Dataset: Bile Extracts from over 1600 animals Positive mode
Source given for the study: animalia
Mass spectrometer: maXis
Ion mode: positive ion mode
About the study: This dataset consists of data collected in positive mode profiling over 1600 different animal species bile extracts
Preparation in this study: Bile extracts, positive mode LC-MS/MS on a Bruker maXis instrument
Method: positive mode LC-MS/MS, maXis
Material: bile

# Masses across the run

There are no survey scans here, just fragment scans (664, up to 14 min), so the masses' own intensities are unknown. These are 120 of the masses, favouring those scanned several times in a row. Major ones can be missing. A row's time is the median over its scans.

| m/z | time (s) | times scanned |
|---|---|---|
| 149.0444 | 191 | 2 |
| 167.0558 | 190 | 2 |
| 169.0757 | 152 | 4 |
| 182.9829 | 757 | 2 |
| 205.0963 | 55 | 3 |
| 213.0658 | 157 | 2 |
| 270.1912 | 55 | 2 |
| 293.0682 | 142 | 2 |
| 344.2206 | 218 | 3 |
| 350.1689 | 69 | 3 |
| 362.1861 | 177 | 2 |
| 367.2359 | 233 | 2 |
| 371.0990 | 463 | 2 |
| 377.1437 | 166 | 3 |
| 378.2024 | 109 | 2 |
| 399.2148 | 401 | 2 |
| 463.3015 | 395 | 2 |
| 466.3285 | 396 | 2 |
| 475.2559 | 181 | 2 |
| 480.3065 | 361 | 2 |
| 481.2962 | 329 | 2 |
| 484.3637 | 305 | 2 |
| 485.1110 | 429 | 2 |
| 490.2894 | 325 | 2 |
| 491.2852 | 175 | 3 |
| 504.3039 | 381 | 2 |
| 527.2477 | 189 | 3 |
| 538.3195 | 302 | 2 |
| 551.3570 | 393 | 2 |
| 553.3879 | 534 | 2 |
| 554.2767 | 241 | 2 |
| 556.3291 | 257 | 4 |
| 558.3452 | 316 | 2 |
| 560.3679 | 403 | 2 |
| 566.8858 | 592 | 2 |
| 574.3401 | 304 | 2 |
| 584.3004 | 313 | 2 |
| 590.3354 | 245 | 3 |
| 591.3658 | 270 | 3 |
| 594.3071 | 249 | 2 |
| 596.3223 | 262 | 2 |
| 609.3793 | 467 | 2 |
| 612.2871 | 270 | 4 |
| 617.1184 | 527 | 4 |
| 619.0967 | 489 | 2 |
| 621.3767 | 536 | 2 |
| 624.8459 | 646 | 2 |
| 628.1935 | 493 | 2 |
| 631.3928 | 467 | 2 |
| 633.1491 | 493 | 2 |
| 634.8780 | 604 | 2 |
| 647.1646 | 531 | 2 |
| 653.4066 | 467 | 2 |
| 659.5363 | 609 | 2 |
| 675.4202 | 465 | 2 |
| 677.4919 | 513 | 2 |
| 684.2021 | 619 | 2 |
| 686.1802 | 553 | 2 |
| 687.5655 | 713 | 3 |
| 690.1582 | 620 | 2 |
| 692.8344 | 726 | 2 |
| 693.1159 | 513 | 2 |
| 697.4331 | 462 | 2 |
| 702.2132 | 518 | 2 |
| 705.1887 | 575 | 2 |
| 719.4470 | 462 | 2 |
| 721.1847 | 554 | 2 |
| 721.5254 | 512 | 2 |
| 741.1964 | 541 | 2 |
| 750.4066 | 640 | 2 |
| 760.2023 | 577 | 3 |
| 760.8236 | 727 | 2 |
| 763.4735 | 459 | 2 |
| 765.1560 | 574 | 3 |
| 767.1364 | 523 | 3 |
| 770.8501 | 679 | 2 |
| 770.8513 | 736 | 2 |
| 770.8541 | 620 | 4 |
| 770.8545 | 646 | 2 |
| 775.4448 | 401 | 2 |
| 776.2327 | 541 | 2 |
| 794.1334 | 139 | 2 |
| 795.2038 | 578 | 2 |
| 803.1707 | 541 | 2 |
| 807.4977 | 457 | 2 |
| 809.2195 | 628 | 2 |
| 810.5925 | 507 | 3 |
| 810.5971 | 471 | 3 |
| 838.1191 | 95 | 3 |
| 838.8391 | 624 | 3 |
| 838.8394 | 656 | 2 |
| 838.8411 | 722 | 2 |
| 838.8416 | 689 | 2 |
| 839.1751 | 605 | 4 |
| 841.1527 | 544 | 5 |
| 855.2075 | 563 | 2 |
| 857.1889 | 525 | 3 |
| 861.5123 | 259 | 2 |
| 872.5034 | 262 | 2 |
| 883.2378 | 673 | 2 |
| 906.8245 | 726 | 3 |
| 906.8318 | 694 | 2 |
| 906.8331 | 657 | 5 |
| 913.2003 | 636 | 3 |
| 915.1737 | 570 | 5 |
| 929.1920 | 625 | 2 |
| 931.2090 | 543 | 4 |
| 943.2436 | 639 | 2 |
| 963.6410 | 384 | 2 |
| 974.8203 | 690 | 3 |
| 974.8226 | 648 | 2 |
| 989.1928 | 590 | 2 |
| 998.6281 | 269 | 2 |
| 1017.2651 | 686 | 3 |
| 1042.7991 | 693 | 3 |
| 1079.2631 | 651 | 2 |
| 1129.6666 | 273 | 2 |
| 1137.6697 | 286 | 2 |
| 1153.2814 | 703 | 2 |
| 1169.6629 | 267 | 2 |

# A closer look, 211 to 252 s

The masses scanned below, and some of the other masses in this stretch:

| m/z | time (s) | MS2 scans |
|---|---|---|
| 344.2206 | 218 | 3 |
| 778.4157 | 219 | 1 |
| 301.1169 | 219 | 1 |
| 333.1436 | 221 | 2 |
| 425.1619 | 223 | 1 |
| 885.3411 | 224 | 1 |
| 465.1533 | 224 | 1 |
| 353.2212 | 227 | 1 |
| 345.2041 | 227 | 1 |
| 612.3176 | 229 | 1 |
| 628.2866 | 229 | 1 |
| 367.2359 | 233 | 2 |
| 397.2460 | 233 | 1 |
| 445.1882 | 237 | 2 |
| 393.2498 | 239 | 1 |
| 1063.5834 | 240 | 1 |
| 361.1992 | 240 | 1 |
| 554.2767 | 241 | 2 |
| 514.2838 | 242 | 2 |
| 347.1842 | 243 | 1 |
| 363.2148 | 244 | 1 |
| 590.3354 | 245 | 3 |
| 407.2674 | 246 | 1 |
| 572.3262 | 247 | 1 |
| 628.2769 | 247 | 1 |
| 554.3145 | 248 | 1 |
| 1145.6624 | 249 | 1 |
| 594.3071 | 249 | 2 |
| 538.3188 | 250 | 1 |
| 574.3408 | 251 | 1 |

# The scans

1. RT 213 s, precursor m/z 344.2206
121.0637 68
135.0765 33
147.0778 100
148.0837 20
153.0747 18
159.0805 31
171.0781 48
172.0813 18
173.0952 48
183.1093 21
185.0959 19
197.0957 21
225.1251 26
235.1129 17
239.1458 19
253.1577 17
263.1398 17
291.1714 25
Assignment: Best ion formula, uncertain: C21H30NO3+. Much of the strong signal is not assigned to this ion.

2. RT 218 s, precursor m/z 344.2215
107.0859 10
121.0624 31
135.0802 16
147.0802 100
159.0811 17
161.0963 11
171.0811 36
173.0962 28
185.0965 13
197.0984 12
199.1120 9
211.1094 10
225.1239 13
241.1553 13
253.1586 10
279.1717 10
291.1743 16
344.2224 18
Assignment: Ion formula C21H30NO3+; adduct and structure open. Estimated probability 0.98.
Peak assignments: 107.0859 = C8H11+; 135.0802 = C9H11O+; 147.0802 = C10H11O+ (C11H19NO2 lost); 159.0811 = C11H11O+ (C10H19NO2 lost); 161.0963 = C11H13O+ (C10H17NO2 lost); 171.0811 = C12H11O+ (C9H19NO2 lost); 173.0962 = C12H13O+ (C9H17NO2 lost); 185.0965 = C13H13O+ (C8H17NO2 lost); 199.1120 = C14H15O+ (C7H15NO2 lost); 211.1094 = C15H15O+ (C6H15NO2 lost); 253.1586 = C18H21O+ (C3H9NO2 lost); 279.1717 = C20H23O+; 291.1743 = C21H23O+ (2 H2O + NH3 lost); 344.2224 = precursor

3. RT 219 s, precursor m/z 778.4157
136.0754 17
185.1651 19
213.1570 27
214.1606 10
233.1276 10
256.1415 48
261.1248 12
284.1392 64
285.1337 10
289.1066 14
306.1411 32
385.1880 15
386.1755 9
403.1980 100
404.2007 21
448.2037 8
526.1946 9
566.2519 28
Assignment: Tentatively CCC(C)C(N)C(=O)NC(C(=O)NC(Cc1ccc(O)cc1)C(=O)N1CCCC1C(=O)NC(Cc1c[nH]c2ccccc12)C(=O)NC(C(=O)O)C(C)O)C(C)C or a related isomer (C40H55N7O9, [M+H]+). Estimated probability 0.52.
Chance of each structure for C40H55N7O9 [M+H]+: CCC(C)C(N)C(=O)NC(C(=O)NC(Cc1ccc(O)cc1)C(=O)N1CCCC1C(=O)NC(Cc1c[nH]c2ccccc12)C(=O)NC(C(=O)O)C(C)O)C(C)C (23%); none of these (77%)
Peak assignments: 136.0754 = C8H10NO+; 185.1651 = C10H21N2O+; 233.1276 = C13H17N2O2+; 284.1392 = C16H18N3O2+; 526.1946 = C25H28N5O8+

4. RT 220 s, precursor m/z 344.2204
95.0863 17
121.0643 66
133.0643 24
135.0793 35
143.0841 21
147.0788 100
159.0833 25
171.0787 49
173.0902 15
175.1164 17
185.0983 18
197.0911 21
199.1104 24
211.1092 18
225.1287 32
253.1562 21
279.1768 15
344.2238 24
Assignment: Best ion formula, uncertain: C21H30NO3+. Estimated probability 0.52.
Peak assignments: 95.0863 = C7H11+; 121.0643 = C8H9O+; 133.0643 = C9H9O+; 135.0793 = C9H11O+; 143.0841 = C11H11+; 147.0788 = C10H11O+ (C11H19NO2 lost); 171.0787 = C12H11O+ (C9H19NO2 lost); 199.1104 = C14H15O+ (C7H15NO2 lost); 211.1092 = C15H15O+ (C6H15NO2 lost); 225.1287 = C16H17O+ (C5H13NO2 lost); 253.1562 = C18H21O+ (C3H9NO2 lost); 344.2238 = precursor

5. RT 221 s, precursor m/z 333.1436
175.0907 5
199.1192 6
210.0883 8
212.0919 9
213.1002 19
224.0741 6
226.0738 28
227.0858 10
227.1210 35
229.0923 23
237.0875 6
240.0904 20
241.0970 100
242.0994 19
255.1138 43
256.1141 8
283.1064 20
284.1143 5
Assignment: Likely formula C17H20N2O5 ([M+H]+, ion C17H21N2O5+). Estimated probability 0.90.
Peak assignments: 212.0919 = C10H14NO4+ (C7H7NO lost); 213.1002 = C13H13N2O+ (C4H8O4 lost); 237.0875 = C11H13N2O4+ (C6H8O lost); 241.0970 = C14H13N2O2+ (C3H8O3 lost); 255.1138 = C15H15N2O2+ (C2H6O3 lost); 283.1064 = C16H15N2O3+

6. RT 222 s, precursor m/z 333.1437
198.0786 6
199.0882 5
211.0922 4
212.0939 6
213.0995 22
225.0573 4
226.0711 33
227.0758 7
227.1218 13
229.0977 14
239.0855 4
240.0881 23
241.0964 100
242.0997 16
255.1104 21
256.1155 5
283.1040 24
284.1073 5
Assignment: Likely formula C17H20N2O5 ([M+H]+, ion C17H21N2O5+). Estimated probability 0.90.
Peak assignments: 226.0711 = C10H12NO5+ (C7H9N lost); 229.0977 = C13H13N2O2+ (C4H8O3 lost); 241.0964 = C14H13N2O2+ (C3H8O3 lost); 255.1104 = C15H15N2O2+ (C2H6O3 lost)

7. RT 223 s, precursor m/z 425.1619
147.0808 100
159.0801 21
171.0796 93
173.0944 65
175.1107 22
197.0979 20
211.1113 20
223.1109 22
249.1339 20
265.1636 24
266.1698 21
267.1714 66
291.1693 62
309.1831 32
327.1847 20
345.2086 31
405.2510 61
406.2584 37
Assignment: Precursor loses H3PO4 to 327.1847.

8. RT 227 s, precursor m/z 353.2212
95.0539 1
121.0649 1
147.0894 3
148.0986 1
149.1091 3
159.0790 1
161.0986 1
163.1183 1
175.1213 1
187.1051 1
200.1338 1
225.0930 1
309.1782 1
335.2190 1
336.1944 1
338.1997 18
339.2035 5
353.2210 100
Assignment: Best ion formula, uncertain: C22H29N2O2+. Estimated probability 0.84.
Peak assignments: 121.0649 = C8H9O+; 159.0790 = C11H11O+ (C11H18N2O lost); 175.1213 = C11H15N2+ (C11H14O2 lost); 336.1944 = C22H26NO2+ (NH3 lost); 353.2210 = precursor

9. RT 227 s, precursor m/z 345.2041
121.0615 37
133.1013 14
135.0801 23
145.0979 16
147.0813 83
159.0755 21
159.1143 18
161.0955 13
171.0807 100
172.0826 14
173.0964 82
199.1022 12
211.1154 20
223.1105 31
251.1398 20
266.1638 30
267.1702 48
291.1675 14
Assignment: Likely formula C21H28O4 ([M+H]+, ion C21H29O4+). Estimated probability 0.90. Likely class: Steroids and steroid derivatives.
Chance of each structure: Deprodone, CC(=O)C1(O)CCC2C3CCC4=CC(=O)C=CC4(C)C3C(O)CC21C as [M+H]+ (35%); CC(=O)C1(O)CCC2C3C(O)CC4=CC(=O)C=CC4(C)C3CCC21C as [M+H]+ (12%); CC12C=CC(=O)C=C1CCC1C2C(O)CC2(C)C(C(=O)CO)CCC12 as [M+H]+ (8%); CC1(O)OCC23CC(O)C4C(CCC5=CC(=O)C=CC54C)C2CCC13 as [M+H]+ (4%); 20beta-Dihydroprednisolone, CC12C=CC(=O)C=C1CCC1C2C(O)CC2(C)C1CCC2(O)C(O)CO as [M+H-H2O]+ (3%); none of these (38%)
Peak assignments: 133.1013 = C10H13+; 135.0801 = C9H11O+; 147.0813 = C10H11O+ (C11H18O3 lost); 161.0955 = C11H13O+ (C10H16O3 lost); 171.0807 = C12H11O+ (C9H18O3 lost); 173.0964 = C12H13O+ (C9H16O3 lost)

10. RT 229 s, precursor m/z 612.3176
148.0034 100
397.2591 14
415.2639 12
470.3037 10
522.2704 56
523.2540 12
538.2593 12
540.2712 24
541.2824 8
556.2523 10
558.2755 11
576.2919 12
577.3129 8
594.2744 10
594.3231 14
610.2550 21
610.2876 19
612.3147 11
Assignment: Best ion formula, uncertain: C29H51NNaO9S+. A better scan would help confirm this. Estimated probability 0.69.
Peak assignments: 556.2523 = C25H43NNaO9S+ (C4H8 lost); 612.3147 = precursor

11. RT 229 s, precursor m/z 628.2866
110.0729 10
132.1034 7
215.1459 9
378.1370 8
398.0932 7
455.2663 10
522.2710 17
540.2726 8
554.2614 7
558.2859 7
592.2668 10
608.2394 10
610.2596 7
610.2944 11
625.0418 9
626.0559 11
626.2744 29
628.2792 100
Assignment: Precursor loses 2 H2O to 592.2668.

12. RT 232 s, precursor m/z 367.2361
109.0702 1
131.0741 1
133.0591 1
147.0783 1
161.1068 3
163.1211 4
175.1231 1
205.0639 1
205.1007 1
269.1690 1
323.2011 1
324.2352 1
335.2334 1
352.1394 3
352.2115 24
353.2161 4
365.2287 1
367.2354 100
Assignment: Best ion formula, uncertain: C23H31N2O2+. Estimated probability 0.66.
Peak assignments: 161.1068 = C10H13N2+; 163.1211 = C10H15N2+

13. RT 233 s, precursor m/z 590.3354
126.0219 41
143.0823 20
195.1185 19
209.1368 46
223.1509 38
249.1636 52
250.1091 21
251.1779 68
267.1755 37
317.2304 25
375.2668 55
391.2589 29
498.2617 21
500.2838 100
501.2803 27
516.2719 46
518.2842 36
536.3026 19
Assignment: Likely formula C29H51NO9S ([M+H]+, ion C29H52NO9S+). Estimated probability 0.89. Likely class: Steroids and steroid derivatives. A better scan would help confirm this.
Peak assignments: 126.0219 = C2H8NO3S+; 195.1185 = C12H19S+; 223.1509 = C14H23S+; 249.1636 = C19H21+; 250.1091 = C10H20NO4S+; 251.1779 = C19H23+; 375.2668 = C27H35O+; 391.2589 = C27H35O2+; 536.3026 = C29H46NO6S+ (3 H2O lost)

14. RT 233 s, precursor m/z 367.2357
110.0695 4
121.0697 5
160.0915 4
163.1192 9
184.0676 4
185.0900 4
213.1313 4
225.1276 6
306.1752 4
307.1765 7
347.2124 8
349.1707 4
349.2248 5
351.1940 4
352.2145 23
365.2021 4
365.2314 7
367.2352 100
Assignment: Best ion formula, uncertain: C23H31N2O2+.

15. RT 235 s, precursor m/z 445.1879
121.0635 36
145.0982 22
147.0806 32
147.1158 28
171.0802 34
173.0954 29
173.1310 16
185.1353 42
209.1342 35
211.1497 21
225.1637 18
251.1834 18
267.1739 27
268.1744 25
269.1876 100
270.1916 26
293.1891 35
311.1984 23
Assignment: Formula candidates: C22H29N4O4S+ 0.13.

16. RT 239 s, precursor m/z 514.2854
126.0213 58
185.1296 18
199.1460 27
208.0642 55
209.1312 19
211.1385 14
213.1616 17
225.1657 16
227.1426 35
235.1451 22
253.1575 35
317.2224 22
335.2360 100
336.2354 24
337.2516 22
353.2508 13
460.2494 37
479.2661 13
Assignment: Ion formula C26H44NO7S+; adduct and structure open. Estimated probability 0.96. Likely class: Steroids and steroid derivatives. A better scan would help confirm this.
Peak assignments: 126.0213 = C2H8NO3S+; 199.1460 = C15H19+; 208.0642 = C7H14NO4S+; 209.1312 = C16H17+; 213.1616 = C16H21+; 225.1657 = C14H25S+; 227.1426 = C16H19O+; 253.1575 = C18H21O+; 335.2360 = C24H31O+; 337.2516 = C24H33O+; 460.2494 = C26H38NO4S+ (3 H2O lost)

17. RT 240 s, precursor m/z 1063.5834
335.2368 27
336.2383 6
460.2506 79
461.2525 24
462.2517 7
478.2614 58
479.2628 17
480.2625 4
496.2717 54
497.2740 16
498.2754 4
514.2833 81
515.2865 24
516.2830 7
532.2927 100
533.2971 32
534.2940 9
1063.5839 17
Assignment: Ion formula C52H91N2O16S2+; adduct and structure open. Estimated probability 0.94. Likely class: Steroids and steroid derivatives.

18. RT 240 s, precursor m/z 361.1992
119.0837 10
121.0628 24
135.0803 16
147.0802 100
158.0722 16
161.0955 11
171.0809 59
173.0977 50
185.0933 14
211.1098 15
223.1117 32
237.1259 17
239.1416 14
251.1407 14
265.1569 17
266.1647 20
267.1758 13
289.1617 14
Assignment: [M+H]+ of C21H28O5; probably prednisolone, CC12C=CC(=O)C=C1CCC1C2C(O)CC2(C)C1CCC2(O)C(=O)CO or a near isomer. Estimated probability 0.84. Likely class: Steroids and steroid derivatives.
Chance of each structure for C21H28O5 [M+H]+: prednisolone, CC12C=CC(=O)C=C1CCC1C2C(O)CC2(C)C1CCC2(O)C(=O)CO (41%); CC12C=CC(=O)C=C1C(O)CC1C2CCC2(C)C1CCC2(O)C(=O)CO (14%); CC12C=CC(=O)C=C1CCC1C2CCC2(C)C(O)(C(=O)CO)CCC12O (8%); CC1CC2C3CCC4=CC(=O)C=CC4(C)C3C(O)CC2(O)C1C(=O)CO (8%); CC12C=CC(=O)C=C1CC(O)C1C2CCC2(C)C1CCC2(O)C(=O)CO (7%); none of these (22%)
Peak assignments: 119.0837 = C9H11+; 135.0803 = C9H11O+; 147.0802 = C10H11O+; 161.0955 = C11H13O+; 171.0809 = C12H11O+ (C9H18O4 lost); 211.1098 = C15H15O+ (C6H14O4 lost); 239.1416 = C17H19O+ (C4H10O4 lost); 251.1407 = C18H19O+; 265.1569 = C19H21O+; 267.1758 = C19H23O+ (C2H6O4 lost)

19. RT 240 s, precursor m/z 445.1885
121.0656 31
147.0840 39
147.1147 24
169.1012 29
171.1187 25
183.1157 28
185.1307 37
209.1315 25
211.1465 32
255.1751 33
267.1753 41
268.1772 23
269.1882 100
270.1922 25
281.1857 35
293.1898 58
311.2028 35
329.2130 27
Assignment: Formula candidates: C22H29N4O4S+ 0.18. Small ions: 169.1012 C13H13+, 121.0656 C8H9O+.

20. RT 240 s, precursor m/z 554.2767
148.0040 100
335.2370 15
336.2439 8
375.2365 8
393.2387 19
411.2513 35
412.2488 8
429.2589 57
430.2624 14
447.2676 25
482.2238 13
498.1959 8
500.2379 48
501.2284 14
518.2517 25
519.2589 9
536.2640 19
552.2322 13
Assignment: Level 3: related to the [M+Na]+ ion of a known compound, CC(CCC(=O)NCCS(=O)(=O)O)C1C(O)CC2C3C(O)CC4CC(O)CCC4(C)C3CCC21C, with +O (+15.9949 Da). (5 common, 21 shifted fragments) That gives C26H45NO8S ([M+Na]+). The link is tentative.
Peak assignments: 148.0040 = C2H7NNaO3S+; 429.2589 = C24H38NaO5+ (C2H7NO3S lost); 447.2676 = C24H40NaO6+ (C2H5NO2S lost); 536.2640 = C26H43NNaO7S+ (H2O lost)

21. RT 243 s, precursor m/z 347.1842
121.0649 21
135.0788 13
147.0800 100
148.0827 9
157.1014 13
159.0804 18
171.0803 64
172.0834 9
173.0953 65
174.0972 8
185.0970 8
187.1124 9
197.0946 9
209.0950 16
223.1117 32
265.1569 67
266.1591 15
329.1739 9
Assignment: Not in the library, but it fragments like Desonide (CC1(C)OC2CC3C4CC=C5CC(=O)C=CC5(C)C4C(O)CC3(C)C2(C(=O)CO)O1) offset by -70.0419 = -C4H6O. 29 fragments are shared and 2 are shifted. Formula C20H26O5, [M+H]+. The formula is firmer than the structure.
Peak assignments: 121.0649 = C8H9O+; 135.0788 = C9H11O+; 147.0800 = C10H11O+; 157.1014 = C12H13+ (C8H14O5 lost); 159.0804 = C11H11O+ (C9H16O4 lost); 171.0803 = C12H11O+ (C8H16O4 lost); 173.0953 = C12H13O+ (C8H14O4 lost); 185.0970 = C13H13O+ (C7H14O4 lost); 187.1124 = C13H15O+ (C7H12O4 lost); 197.0946 = C14H13O+ (C6H14O4 lost); 265.1569 = C19H21O+

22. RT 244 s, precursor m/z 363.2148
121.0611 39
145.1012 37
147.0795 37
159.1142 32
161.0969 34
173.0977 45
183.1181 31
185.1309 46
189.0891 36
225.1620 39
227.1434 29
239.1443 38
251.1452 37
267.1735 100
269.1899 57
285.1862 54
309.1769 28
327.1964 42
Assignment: Likely formula C21H30O5 ([M+H]+, ion C21H31O5+). Estimated probability 0.75. Likely class: Steroids and steroid derivatives.
Chance of each structure for C21H30O5 [M+H]+: CC12CCC(=O)CC1=CCC1C2C(O)CC2(C)C1CCC2(O)C(=O)CO (10%); CC12CCC(=O)C=C1C(O)CC1C2CCC2(C)C1CCC2(O)C(=O)CO (5%); Hydrocortisone, CC12CCC(=O)C=C1CCC1C2C(O)CC2(C)C1CCC2(O)C(=O)CO (3%); none of these (82%)
Peak assignments: 145.1012 = C11H13+; 147.0795 = C10H11O+; 161.0969 = C11H13O+; 185.1309 = C14H17+ (C7H14O5 lost); 189.0891 = C12H13O2+ (C9H18O3 lost); 225.1620 = C17H21+ (C4H10O5 lost); 227.1434 = C16H19O+ (C5H12O4 lost); 267.1735 = C19H23O+; 269.1899 = C19H25O+ (C2H6O4 lost); 285.1862 = C19H25O2+ (C2H6O3 lost); 327.1964 = C21H27O3+ (2 H2O lost)

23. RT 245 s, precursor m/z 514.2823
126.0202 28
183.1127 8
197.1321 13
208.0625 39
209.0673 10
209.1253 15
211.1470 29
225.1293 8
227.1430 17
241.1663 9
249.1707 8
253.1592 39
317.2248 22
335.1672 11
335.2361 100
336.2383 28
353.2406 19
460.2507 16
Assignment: Likely formula C26H43NO7S ([M+H]+, ion C26H44NO7S+). Estimated probability 0.91.
Chance of each structure for C26H43NO7S [M+H]+: 7-oxo-taurodeoxycholate, CC(CCC(=O)NCCS(=O)(=O)O)C1CCC2C3C(=O)CC4CC(O)CCC4(C)C3CC(O)C12C (49%); CC(CCC(=O)NCCS(=O)(=O)O)C1CCC23C4C(CC(O)C12C)C1(C)CCC(O)CC1CC43O (3%); none of these (48%)
Peak assignments: 126.0202 = C2H8NO3S+; 197.1321 = C15H17+; 208.0625 = C7H14NO4S+; 211.1470 = C16H19+; 225.1293 = C13H21OS+; 227.1430 = C16H19O+; 249.1707 = C12H25O5+; 317.2248 = C24H29+; 335.1672 = C19H27O3S+ (C7H17NO4 lost); 335.2361 = C24H31O+; 460.2507 = C26H38NO4S+ (3 H2O lost)

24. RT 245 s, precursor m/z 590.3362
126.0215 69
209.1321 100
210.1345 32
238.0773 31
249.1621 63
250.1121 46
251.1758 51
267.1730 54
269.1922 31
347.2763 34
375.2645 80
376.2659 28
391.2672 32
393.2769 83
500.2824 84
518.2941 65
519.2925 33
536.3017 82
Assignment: Likely formula C29H51NO9S ([M+H]+, ion C29H52NO9S+). Estimated probability 0.84. Likely class: Steroids and steroid derivatives. A better scan would help confirm this.
Peak assignments: 126.0215 = C2H8NO3S+; 209.1321 = C16H17+; 249.1621 = C19H21+; 250.1121 = C10H20NO4S+; 267.1730 = C19H23O+; 269.1922 = C16H29OS+; 375.2645 = C27H35O+; 393.2769 = C27H37O2+; 518.2941 = C29H44NO5S+; 519.2925 = C26H47O8S+ (C3H5NO lost); 536.3017 = C29H46NO6S+ (3 H2O lost)

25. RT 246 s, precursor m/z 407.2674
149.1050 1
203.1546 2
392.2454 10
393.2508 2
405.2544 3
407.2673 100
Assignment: Formula candidates: C26H35N2O2+ 0.68. Top candidate: [M+H]+ of C26H34N2O2.

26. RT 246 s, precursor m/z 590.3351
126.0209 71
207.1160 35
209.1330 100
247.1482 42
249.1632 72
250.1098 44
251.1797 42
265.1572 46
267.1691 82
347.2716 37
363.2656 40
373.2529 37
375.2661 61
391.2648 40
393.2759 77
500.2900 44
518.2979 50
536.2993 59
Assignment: Likely formula C29H51NO9S ([M+H]+, ion C29H52NO9S+). A better scan would help confirm this. Estimated probability 0.91.
Peak assignments: 126.0209 = C2H8NO3S+; 207.1160 = C16H15+; 209.1330 = C16H17+; 247.1482 = C19H19+; 249.1632 = C19H21+; 250.1098 = C10H20NO4S+; 251.1797 = C19H23+; 265.1572 = C19H21O+; 347.2716 = C26H35+; 363.2656 = C26H35O+; 375.2661 = C27H35O+; 393.2759 = C27H37O2+; 500.2900 = C22H46NO9S+ (C7H6 lost)

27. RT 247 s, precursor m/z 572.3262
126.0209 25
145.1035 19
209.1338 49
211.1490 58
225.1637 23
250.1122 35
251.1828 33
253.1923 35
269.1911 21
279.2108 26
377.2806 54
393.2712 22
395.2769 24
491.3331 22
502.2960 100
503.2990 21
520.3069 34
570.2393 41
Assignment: Ion formula C29H50NO8S+; adduct and structure open. Estimated probability 0.96. Likely class: Steroids and steroid derivatives. A better scan would help confirm this.
Peak assignments: 126.0209 = C2H8NO3S+; 145.1035 = C8H17S+; 209.1338 = C13H21S+; 225.1637 = C17H21+; 250.1122 = C10H20NO4S+; 253.1923 = C19H25+; 377.2806 = C27H37O+; 491.3331 = C29H47O6+ (H3NO2S lost)

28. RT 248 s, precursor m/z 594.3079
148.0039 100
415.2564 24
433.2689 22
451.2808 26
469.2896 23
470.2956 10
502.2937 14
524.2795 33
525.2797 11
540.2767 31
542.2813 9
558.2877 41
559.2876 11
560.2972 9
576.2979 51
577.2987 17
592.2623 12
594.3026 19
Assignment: Best ion formula, uncertain: C29H49NNaO8S+. Estimated probability 0.81.
Peak assignments: 469.2896 = C27H42NaO5+ (C2H7NO3S lost); 576.2979 = C29H47NNaO7S+ (H2O lost); 594.3026 = precursor

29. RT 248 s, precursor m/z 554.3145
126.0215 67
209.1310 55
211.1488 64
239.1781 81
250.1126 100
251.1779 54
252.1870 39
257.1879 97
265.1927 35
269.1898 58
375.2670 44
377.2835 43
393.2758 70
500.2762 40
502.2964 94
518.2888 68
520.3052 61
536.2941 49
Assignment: Best ion formula, uncertain: C29H48NO7S+. Estimated probability 0.76.
Peak assignments: 126.0215 = C2H8NO3S+; 209.1310 = C16H17+; 211.1488 = C16H19+; 239.1781 = C18H23+; 251.1779 = C19H23+; 257.1879 = C18H25O+; 265.1927 = C20H25+; 269.1898 = C19H25O+; 375.2670 = C27H35O+; 393.2758 = C27H37O2+; 518.2888 = C29H44NO5S+ (2 H2O lost)

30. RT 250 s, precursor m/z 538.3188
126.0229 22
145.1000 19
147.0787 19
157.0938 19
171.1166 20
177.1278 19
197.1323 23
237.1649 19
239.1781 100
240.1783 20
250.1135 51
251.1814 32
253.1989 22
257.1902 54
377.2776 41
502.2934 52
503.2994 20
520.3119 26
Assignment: Best ion formula, uncertain: C29H48NO6S+. Estimated probability 0.88. Likely class: Steroids and steroid derivatives. A better scan would help confirm this.
Peak assignments: 126.0229 = C2H8NO3S+; 145.1000 = C11H13+; 147.0787 = C10H11O+; 171.1166 = C13H15+; 177.1278 = C12H17O+; 197.1323 = C15H17+; 239.1781 = C18H23+; 240.1783 = C14H26NS+; 251.1814 = C16H27S+; 253.1989 = C16H29S+; 502.2934 = C29H44NO4S+ (2 H2O lost); 520.3119 = C29H46NO5S+ (H2O lost)

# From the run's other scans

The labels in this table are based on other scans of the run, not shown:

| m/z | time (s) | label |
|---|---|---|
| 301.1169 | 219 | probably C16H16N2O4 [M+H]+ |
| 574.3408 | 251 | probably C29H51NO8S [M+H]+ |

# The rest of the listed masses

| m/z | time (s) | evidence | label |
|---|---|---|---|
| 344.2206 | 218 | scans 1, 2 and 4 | tentatively C21H30NO3+ (the spectrum may be mixed) |
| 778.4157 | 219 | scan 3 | tentatively CCC(C)C(N)C(=O)NC(C(=O)NC(Cc1ccc(O)cc1)C(=O)N1CCCC1C(=O)NC(Cc1c[nH]c2ccccc12)C(=O)NC(C(=O)O)C(C)O)C(C)C or an isomer, C40H55N7O9 [M+H]+ |
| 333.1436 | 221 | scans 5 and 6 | probably C17H20N2O5 [M+H]+ |
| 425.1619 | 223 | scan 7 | not assigned |
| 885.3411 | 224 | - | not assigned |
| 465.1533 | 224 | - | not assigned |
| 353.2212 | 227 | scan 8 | tentatively C22H29N2O2+ |
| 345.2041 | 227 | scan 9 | probably C21H28O4 [M+H]+ |
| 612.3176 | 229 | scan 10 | tentatively C29H51NNaO9S+ |
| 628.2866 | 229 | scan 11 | not assigned |
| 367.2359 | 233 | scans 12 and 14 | tentatively C23H31N2O2+ |
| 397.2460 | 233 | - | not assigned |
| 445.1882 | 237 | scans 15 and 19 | not assigned |
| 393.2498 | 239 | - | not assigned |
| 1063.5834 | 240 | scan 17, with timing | probably [2M+H]+ of the molecule that gives 554.2767 (C26H45NO8S) |
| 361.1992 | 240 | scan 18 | likely prednisolone or an isomer, C21H28O5 [M+H]+ |
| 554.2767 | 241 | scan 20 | probably C26H45NO8S [M+Na]+ |
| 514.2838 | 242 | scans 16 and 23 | probably C26H43NO7S [M+H]+ |
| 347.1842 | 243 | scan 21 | probably C20H26O5 [M+H]+ |
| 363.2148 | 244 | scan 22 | probably C21H30O5 [M+H]+ |
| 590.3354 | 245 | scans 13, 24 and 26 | probably C29H51NO9S [M+H]+ |
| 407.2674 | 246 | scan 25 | not assigned |
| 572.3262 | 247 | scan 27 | probably C29H50NO8S+ |
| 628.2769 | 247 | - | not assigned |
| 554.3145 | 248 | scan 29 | tentatively C29H48NO7S+ |
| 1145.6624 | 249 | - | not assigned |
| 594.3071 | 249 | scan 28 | tentatively C29H49NNaO8S+ |
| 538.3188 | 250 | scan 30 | tentatively C29H48NO6S+ |

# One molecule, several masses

- At 241 s, 2 masses probably come from one molecule, C26H45NO8S: 554.2767 [M+Na]+ and 1063.5834 [2M+H]+.